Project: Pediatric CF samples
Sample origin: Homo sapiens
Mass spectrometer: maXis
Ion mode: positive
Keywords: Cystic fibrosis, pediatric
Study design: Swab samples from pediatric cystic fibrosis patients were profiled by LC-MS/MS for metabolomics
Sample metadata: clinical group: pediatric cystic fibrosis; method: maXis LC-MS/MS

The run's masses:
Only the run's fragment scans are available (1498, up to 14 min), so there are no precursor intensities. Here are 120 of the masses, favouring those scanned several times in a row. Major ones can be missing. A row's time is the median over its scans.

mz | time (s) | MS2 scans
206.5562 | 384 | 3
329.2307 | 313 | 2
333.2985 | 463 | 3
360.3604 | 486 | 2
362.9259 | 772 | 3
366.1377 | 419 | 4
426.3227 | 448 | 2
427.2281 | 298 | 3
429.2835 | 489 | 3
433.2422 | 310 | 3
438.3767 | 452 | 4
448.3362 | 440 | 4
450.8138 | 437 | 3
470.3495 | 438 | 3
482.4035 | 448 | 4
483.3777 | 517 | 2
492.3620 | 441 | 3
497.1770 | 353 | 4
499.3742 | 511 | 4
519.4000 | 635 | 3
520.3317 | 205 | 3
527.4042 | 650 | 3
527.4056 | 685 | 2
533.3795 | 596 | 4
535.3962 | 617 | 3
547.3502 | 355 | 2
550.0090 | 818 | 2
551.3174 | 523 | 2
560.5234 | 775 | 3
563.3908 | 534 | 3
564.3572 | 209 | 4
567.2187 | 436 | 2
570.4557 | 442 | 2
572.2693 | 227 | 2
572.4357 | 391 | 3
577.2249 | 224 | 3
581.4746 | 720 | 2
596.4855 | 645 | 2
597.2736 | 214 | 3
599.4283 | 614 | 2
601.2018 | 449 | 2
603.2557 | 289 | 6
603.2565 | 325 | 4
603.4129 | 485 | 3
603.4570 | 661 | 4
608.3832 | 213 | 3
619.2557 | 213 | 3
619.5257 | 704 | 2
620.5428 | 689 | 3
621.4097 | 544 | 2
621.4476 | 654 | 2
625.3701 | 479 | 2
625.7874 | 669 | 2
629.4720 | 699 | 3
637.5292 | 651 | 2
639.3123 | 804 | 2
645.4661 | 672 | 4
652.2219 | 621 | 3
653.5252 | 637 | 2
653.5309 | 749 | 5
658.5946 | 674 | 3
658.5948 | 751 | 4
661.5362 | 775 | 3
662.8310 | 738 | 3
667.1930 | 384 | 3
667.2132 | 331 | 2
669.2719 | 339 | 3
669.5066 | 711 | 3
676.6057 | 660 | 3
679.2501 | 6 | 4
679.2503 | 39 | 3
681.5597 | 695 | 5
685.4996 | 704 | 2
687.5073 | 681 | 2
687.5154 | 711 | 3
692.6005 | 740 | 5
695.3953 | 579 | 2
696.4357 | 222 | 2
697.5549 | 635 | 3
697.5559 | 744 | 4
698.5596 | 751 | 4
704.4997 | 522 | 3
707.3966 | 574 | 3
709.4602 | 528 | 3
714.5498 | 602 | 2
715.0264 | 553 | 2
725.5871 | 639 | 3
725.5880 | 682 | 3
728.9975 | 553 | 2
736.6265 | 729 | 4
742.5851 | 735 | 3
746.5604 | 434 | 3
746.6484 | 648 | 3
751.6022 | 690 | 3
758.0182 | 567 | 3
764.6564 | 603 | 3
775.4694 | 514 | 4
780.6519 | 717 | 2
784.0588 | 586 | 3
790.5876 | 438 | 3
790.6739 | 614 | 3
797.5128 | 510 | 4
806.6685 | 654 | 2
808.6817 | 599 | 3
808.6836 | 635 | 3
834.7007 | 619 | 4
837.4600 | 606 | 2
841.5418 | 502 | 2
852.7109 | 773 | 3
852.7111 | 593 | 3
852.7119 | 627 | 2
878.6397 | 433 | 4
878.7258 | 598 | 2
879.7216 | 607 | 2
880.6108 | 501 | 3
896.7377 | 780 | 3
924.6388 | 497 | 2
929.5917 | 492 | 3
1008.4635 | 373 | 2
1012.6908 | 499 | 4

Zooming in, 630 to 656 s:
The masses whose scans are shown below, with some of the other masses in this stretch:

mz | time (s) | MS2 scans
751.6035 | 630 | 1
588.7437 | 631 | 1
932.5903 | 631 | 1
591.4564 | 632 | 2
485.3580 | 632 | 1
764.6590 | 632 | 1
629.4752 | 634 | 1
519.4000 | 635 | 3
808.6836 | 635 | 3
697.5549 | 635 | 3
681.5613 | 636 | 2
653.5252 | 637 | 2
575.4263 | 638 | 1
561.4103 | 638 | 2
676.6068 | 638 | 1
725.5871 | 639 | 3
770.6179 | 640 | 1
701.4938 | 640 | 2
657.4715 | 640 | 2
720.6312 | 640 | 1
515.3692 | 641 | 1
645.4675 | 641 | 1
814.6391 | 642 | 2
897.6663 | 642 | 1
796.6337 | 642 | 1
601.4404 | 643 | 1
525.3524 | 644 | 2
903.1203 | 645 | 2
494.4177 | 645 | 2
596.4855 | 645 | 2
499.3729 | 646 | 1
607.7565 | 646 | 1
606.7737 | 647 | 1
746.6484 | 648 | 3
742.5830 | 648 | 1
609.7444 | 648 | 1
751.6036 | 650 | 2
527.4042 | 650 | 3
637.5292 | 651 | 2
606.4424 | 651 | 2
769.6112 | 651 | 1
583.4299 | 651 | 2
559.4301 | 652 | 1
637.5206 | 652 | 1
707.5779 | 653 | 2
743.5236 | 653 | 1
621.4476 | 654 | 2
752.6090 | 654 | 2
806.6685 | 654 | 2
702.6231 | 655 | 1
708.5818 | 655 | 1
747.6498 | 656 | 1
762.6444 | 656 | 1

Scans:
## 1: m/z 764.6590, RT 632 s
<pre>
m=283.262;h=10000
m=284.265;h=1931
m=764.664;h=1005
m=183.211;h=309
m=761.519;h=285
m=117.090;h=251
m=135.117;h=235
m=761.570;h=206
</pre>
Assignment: [M+NH4]+ of C43H86O9; a weak lead is CCCCCCCCCCCCCCCC(=O)OCCOCCOCCOCCOCCOCCOCCOCCCCCCCCCCCCC or something close to it.
Assigned peaks: 764.664: precursor; 283.262: C18H35O2+

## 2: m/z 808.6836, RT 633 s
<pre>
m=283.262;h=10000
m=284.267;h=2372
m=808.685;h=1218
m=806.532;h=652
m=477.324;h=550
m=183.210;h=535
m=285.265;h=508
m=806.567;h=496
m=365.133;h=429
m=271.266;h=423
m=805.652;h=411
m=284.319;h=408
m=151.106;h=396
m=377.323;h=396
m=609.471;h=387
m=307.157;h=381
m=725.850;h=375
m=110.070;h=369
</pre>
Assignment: [M+NH4]+ of C45H90O10; a weak lead is CCCCCCCCCCCCCCCC(=O)OCCOCCOCCOCCOCCOCCOCCOCCOCCCCCCCCCCCCC or something close to it. This scan alone may not settle the call.
Assigned peaks: 808.685: precursor; 283.262: C18H35O2+; 183.210: C13H27+

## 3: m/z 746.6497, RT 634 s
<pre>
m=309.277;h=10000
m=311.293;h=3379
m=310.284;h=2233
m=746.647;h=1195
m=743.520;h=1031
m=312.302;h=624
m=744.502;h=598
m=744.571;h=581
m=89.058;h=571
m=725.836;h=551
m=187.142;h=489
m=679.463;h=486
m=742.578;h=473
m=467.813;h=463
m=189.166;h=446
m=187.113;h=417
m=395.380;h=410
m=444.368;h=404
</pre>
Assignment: Tentative composition C43H88NO8+. This ion alone may not settle the call.
Assigned peaks: 746.647: precursor; 444.368: C25H50NO5+; 311.293: C20H39O2+; 309.277: C20H37O2+

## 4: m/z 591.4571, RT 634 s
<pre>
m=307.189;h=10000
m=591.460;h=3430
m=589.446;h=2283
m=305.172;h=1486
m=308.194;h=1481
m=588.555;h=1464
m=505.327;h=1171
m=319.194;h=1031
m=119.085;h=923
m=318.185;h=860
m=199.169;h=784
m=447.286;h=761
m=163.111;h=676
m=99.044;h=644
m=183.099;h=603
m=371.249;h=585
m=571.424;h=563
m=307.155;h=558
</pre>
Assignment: Low-mass fragments fit 119.085 C9H11+, 99.044 C5H7O2+. No confident formula. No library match.

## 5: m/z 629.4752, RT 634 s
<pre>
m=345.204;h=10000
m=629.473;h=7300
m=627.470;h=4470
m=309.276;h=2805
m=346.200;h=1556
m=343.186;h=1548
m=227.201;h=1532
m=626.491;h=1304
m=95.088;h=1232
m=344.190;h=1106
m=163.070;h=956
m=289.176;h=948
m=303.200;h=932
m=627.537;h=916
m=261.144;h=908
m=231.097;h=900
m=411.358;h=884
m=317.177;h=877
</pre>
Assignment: No confident formula. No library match.

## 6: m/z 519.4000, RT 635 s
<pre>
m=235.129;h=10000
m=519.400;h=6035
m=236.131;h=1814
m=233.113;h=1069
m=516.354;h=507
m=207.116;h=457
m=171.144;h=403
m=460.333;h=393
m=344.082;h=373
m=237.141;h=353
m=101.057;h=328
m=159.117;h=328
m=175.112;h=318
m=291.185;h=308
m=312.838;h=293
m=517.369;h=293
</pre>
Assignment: Candidate ion formulas, none certain: C27H55N2O7+, score 0.08. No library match.

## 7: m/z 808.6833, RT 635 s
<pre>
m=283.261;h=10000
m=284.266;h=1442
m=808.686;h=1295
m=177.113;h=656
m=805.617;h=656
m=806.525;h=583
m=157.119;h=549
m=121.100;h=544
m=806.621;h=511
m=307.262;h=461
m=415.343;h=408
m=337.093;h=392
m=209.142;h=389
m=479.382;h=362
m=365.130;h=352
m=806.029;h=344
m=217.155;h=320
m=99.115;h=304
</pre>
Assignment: [M+NH4]+ of C45H90O10; a weak lead is CCCCCCCCCCCCCCCC(=O)OCCOCCOCCOCCOCCOCCOCCOCCOCCCCCCCCCCCCC or something close to it. This scan alone may not settle the call.
Assigned peaks: 808.686: precursor; 307.262: C20H35O2+; 283.261: C18H35O2+; 121.100: C9H13+

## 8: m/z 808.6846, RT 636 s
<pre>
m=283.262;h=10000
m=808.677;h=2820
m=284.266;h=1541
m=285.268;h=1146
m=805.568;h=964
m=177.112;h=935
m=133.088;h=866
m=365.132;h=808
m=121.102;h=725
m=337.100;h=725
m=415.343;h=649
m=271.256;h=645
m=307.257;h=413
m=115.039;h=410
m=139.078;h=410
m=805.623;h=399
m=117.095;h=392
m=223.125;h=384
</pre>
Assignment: [M+NH4]+ of C45H90O10; a weak lead is CCCCCCCCCCCCCCCC(=O)OCCOCCOCCOCCOCCOCCOCCOCCOCCCCCCCCCCCCC or something close to it. This scan alone may not settle the call.
Assigned peaks: 808.677: precursor; 283.262: C18H35O2+; 115.039: C5H7O3+

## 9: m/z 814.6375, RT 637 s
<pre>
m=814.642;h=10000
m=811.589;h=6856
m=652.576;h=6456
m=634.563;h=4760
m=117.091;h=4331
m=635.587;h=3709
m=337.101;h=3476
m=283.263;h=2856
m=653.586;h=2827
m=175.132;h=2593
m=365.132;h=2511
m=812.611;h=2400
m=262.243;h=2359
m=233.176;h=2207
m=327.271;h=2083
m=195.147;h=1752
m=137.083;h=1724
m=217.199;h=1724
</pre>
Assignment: Tentative composition C46H88NO10+. This scan alone may not settle the call.
Assigned peaks: 814.642: precursor; 653.586: C44H77O3+; 652.576: C44H76O3+•; 634.563: C44H74O2+•; 283.263: C18H35O2+; 233.176: C15H23NO+•; 175.132: C9H19O3+; 137.083: C8H11NO+•; 117.091: C6H13O2+

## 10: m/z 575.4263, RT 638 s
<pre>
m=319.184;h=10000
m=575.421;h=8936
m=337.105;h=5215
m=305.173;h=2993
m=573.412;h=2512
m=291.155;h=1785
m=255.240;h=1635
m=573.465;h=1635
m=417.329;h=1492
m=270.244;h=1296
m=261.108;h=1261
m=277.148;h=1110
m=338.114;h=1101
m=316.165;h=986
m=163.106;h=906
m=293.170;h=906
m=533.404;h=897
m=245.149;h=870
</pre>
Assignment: No confident formula. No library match.

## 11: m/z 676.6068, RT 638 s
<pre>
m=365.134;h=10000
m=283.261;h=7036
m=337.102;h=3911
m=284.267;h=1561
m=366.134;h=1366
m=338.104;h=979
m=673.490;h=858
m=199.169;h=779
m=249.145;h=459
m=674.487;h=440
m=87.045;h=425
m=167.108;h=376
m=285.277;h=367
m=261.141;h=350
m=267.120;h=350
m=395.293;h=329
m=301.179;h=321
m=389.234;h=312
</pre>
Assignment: Tentative composition C39H82NO7+.

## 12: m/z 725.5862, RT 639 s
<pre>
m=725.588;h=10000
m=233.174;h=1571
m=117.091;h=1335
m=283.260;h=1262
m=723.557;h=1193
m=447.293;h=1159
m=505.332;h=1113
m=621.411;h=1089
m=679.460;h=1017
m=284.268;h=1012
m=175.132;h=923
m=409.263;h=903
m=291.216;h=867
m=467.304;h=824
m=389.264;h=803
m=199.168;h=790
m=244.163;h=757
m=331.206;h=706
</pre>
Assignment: Low-mass fragments fit 117.091 C6H13O2+. No confident formula. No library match.

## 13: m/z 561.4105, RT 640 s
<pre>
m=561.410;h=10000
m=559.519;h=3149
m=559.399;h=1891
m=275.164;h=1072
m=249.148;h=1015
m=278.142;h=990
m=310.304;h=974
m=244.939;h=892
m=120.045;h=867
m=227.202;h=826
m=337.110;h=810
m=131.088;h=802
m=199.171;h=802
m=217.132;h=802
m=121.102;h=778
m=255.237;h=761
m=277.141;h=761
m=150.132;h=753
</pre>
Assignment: Tentative composition C34H57O6+. This scan alone may not settle the call.

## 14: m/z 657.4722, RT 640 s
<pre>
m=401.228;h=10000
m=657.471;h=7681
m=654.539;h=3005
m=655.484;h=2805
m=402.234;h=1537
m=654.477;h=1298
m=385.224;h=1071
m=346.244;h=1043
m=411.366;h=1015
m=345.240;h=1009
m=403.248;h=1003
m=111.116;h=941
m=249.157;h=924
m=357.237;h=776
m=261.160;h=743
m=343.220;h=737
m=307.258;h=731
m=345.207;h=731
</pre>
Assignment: Tentative composition C40H65O7+. This scan alone may not settle the call. Much of the strong signal is not assigned to this ion.

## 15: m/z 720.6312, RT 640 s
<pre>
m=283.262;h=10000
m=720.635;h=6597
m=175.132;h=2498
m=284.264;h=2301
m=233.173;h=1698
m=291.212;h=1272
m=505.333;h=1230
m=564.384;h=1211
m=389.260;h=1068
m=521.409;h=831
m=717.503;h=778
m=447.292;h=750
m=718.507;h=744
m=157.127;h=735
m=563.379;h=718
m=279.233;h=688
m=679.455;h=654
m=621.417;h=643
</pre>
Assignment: [M+NH4]+ of C41H82O8; a weak lead is CCCCCCCCCCCCCCCC(=O)OCCOCCOCCOCCOCCOCCOCCCCCCCCCCCCC or something close to it. This scan alone may not settle the call.
Assigned peaks: 720.635: precursor; 283.262: C18H35O2+; 233.173: C12H25O4+; 175.132: C9H19O3+

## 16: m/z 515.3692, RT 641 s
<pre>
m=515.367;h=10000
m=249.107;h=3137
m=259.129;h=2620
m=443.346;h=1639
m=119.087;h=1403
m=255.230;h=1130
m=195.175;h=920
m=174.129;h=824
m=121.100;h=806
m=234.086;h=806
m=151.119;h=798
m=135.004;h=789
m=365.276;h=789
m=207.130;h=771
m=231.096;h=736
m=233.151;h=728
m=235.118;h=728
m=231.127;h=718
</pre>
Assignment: Tentative composition C30H52NaO5+. This scan alone may not settle the call.

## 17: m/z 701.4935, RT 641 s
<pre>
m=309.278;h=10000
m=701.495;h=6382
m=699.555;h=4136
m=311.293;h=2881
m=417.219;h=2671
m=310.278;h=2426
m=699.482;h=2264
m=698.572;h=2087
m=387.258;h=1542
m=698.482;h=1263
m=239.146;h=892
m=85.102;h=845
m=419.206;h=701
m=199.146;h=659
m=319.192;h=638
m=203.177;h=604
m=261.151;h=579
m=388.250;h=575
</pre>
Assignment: Tentative composition C42H69O8+. This scan alone may not settle the call.

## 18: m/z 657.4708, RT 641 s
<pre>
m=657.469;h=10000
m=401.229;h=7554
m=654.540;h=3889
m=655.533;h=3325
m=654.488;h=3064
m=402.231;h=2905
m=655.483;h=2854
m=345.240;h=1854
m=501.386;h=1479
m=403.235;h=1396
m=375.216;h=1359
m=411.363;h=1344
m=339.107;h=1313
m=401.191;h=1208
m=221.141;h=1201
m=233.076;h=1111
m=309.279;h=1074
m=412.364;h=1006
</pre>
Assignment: Tentative composition C40H65O7+. This scan alone may not settle the call.

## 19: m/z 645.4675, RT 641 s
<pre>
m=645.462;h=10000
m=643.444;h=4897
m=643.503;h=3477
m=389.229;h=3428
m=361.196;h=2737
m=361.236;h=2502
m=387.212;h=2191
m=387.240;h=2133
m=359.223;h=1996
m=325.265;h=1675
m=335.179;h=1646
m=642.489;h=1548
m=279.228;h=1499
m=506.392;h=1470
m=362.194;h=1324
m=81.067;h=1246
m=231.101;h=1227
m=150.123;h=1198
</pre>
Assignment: Low-mass fragments fit 150.123 C5H16N3O2+. No confident formula. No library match.

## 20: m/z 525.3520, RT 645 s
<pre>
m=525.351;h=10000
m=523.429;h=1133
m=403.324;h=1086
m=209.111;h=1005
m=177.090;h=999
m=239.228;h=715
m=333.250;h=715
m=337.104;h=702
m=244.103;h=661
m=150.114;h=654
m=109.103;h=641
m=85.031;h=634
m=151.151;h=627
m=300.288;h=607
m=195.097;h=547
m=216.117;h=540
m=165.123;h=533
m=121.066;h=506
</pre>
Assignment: Tentative composition C31H50NaO5+. This scan alone may not settle the call.

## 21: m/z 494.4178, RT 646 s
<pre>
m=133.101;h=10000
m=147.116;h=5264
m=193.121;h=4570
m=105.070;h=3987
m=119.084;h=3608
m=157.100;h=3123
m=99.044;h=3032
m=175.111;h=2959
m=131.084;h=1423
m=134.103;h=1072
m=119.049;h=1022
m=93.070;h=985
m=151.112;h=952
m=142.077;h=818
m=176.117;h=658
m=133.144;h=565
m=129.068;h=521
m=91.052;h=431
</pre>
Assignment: C30H56NO4+; most likely C30H52O4 as [M+NH4]+. No structure assigned.
Assigned peaks: 175.111: C12H15O+; 157.100: C12H13+; 147.116: C11H15+; 133.101: C10H13+; 131.084: C10H11+; 119.084: C9H11+; 119.049: C8H7O+; 105.070: C8H9+; 99.044: C5H7O2+; 93.070: C7H9+

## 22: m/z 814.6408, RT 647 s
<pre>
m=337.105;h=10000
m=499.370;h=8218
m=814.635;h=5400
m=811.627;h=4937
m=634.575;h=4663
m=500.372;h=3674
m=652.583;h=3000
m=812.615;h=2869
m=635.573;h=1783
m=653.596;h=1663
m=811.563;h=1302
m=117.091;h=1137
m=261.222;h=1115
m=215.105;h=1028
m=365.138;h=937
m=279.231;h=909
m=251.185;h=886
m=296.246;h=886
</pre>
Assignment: Tentative composition C46H88NO10+. This scan alone may not settle the call.

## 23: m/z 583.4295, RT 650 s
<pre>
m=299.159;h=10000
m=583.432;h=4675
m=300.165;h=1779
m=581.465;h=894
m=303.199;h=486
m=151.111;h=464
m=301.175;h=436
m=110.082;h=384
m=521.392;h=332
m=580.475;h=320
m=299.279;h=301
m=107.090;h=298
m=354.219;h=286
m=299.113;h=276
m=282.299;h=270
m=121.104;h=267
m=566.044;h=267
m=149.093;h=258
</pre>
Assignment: Tentative composition C35H60NaO5+. This ion alone may not settle the call.

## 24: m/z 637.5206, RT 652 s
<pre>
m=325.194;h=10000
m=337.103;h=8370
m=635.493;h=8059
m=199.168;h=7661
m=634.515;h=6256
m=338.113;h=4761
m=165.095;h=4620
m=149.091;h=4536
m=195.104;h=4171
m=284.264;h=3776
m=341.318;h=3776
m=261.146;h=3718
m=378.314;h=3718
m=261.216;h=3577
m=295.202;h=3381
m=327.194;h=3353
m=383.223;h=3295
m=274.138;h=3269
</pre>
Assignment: No confident formula. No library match.

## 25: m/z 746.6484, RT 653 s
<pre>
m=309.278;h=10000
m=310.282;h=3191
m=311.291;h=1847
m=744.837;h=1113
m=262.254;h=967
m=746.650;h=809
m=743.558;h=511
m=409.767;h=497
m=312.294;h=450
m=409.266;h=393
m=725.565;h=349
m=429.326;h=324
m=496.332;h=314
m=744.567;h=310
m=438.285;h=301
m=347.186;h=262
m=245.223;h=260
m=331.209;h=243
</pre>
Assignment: Tentative composition C43H88NO8+. This ion alone may not settle the call.
Assigned peaks: 746.650: precursor; 309.278: C20H37O2+

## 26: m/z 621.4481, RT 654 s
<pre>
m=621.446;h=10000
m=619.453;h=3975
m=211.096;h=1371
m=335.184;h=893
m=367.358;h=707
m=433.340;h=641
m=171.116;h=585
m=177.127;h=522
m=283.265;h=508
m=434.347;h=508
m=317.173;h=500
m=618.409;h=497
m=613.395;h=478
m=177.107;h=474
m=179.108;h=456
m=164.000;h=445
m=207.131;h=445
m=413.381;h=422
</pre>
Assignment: Tentative composition C38H62NaO5+. This ion alone may not settle the call.

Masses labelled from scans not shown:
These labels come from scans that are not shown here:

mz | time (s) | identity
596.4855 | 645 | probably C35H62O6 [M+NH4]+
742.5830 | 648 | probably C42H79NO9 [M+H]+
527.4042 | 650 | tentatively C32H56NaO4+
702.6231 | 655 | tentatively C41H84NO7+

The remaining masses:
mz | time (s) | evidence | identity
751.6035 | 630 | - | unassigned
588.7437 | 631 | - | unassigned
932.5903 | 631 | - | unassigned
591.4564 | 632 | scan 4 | unassigned
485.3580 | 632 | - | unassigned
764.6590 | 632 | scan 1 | tentatively CCCCCCCCCCCCCCCC(=O)OCCOCCOCCOCCOCCOCCOCCOCCCCCCCCCCCCC or an isomer, C43H86O9 [M+NH4]+, usually a lab contaminant
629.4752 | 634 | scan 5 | unassigned
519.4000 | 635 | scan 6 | unassigned
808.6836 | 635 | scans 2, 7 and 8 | tentatively CCCCCCCCCCCCCCCC(=O)OCCOCCOCCOCCOCCOCCOCCOCCOCCCCCCCCCCCCC or an isomer, C45H90O10 [M+NH4]+, usually a lab contaminant
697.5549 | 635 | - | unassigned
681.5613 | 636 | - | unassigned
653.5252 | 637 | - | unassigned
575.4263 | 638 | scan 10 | unassigned
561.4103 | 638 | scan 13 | tentatively C34H57O6+
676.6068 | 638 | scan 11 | tentatively C39H82NO7+
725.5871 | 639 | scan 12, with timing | probably [M+Na]+ of the molecule that gives 720.6312 (C41H82O8), usually a lab contaminant
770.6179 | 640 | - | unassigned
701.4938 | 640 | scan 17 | tentatively C42H69O8+
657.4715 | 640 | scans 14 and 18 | tentatively C40H65O7+ (the spectrum may be mixed)
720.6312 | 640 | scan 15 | tentatively CCCCCCCCCCCCCCCC(=O)OCCOCCOCCOCCOCCOCCOCCCCCCCCCCCCC or an isomer, C41H82O8 [M+NH4]+, usually a lab contaminant
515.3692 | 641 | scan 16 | tentatively C30H52NaO5+
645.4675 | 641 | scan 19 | unassigned
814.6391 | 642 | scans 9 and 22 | tentatively C46H88NO10+
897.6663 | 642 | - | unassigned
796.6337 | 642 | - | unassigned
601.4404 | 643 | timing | probably [M+Na]+ of the molecule that gives 596.4855 (C35H62O6)
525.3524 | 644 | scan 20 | tentatively C31H50NaO5+
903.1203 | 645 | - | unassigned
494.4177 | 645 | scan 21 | probably C30H52O4 [M+NH4]+
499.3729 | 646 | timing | probably [M+Na]+ of the molecule that gives 494.4177 (C30H52O4)
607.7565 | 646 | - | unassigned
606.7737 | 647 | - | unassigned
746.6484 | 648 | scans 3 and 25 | tentatively C43H88NO8+
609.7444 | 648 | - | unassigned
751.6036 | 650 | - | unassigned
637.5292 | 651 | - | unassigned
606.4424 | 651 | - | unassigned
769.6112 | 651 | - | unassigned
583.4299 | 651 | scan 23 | tentatively C35H60NaO5+
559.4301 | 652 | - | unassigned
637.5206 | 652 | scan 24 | unassigned
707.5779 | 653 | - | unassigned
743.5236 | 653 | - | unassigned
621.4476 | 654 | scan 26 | tentatively C38H62NaO5+
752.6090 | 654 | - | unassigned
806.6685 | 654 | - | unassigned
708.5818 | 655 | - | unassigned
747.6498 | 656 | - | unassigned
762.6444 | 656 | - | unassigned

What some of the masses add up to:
- At 640 s, 2 masses probably come from one molecule, tentatively CCCCCCCCCCCCCCCC(=O)OCCOCCOCCOCCOCCOCCOCCCCCCCCCCCCC or an isomer (C41H82O8), usually a lab contaminant: 720.6312 [M+NH4]+ and 725.5871 [M+Na]+.
- At 645 s, 2 masses probably come from one molecule, C30H52O4: 494.4177 [M+NH4]+ and 499.3729 [M+Na]+.
- At 645 s, 2 masses probably come from one molecule, C35H62O6: 596.4855 [M+NH4]+ and 601.4404 [M+Na]+.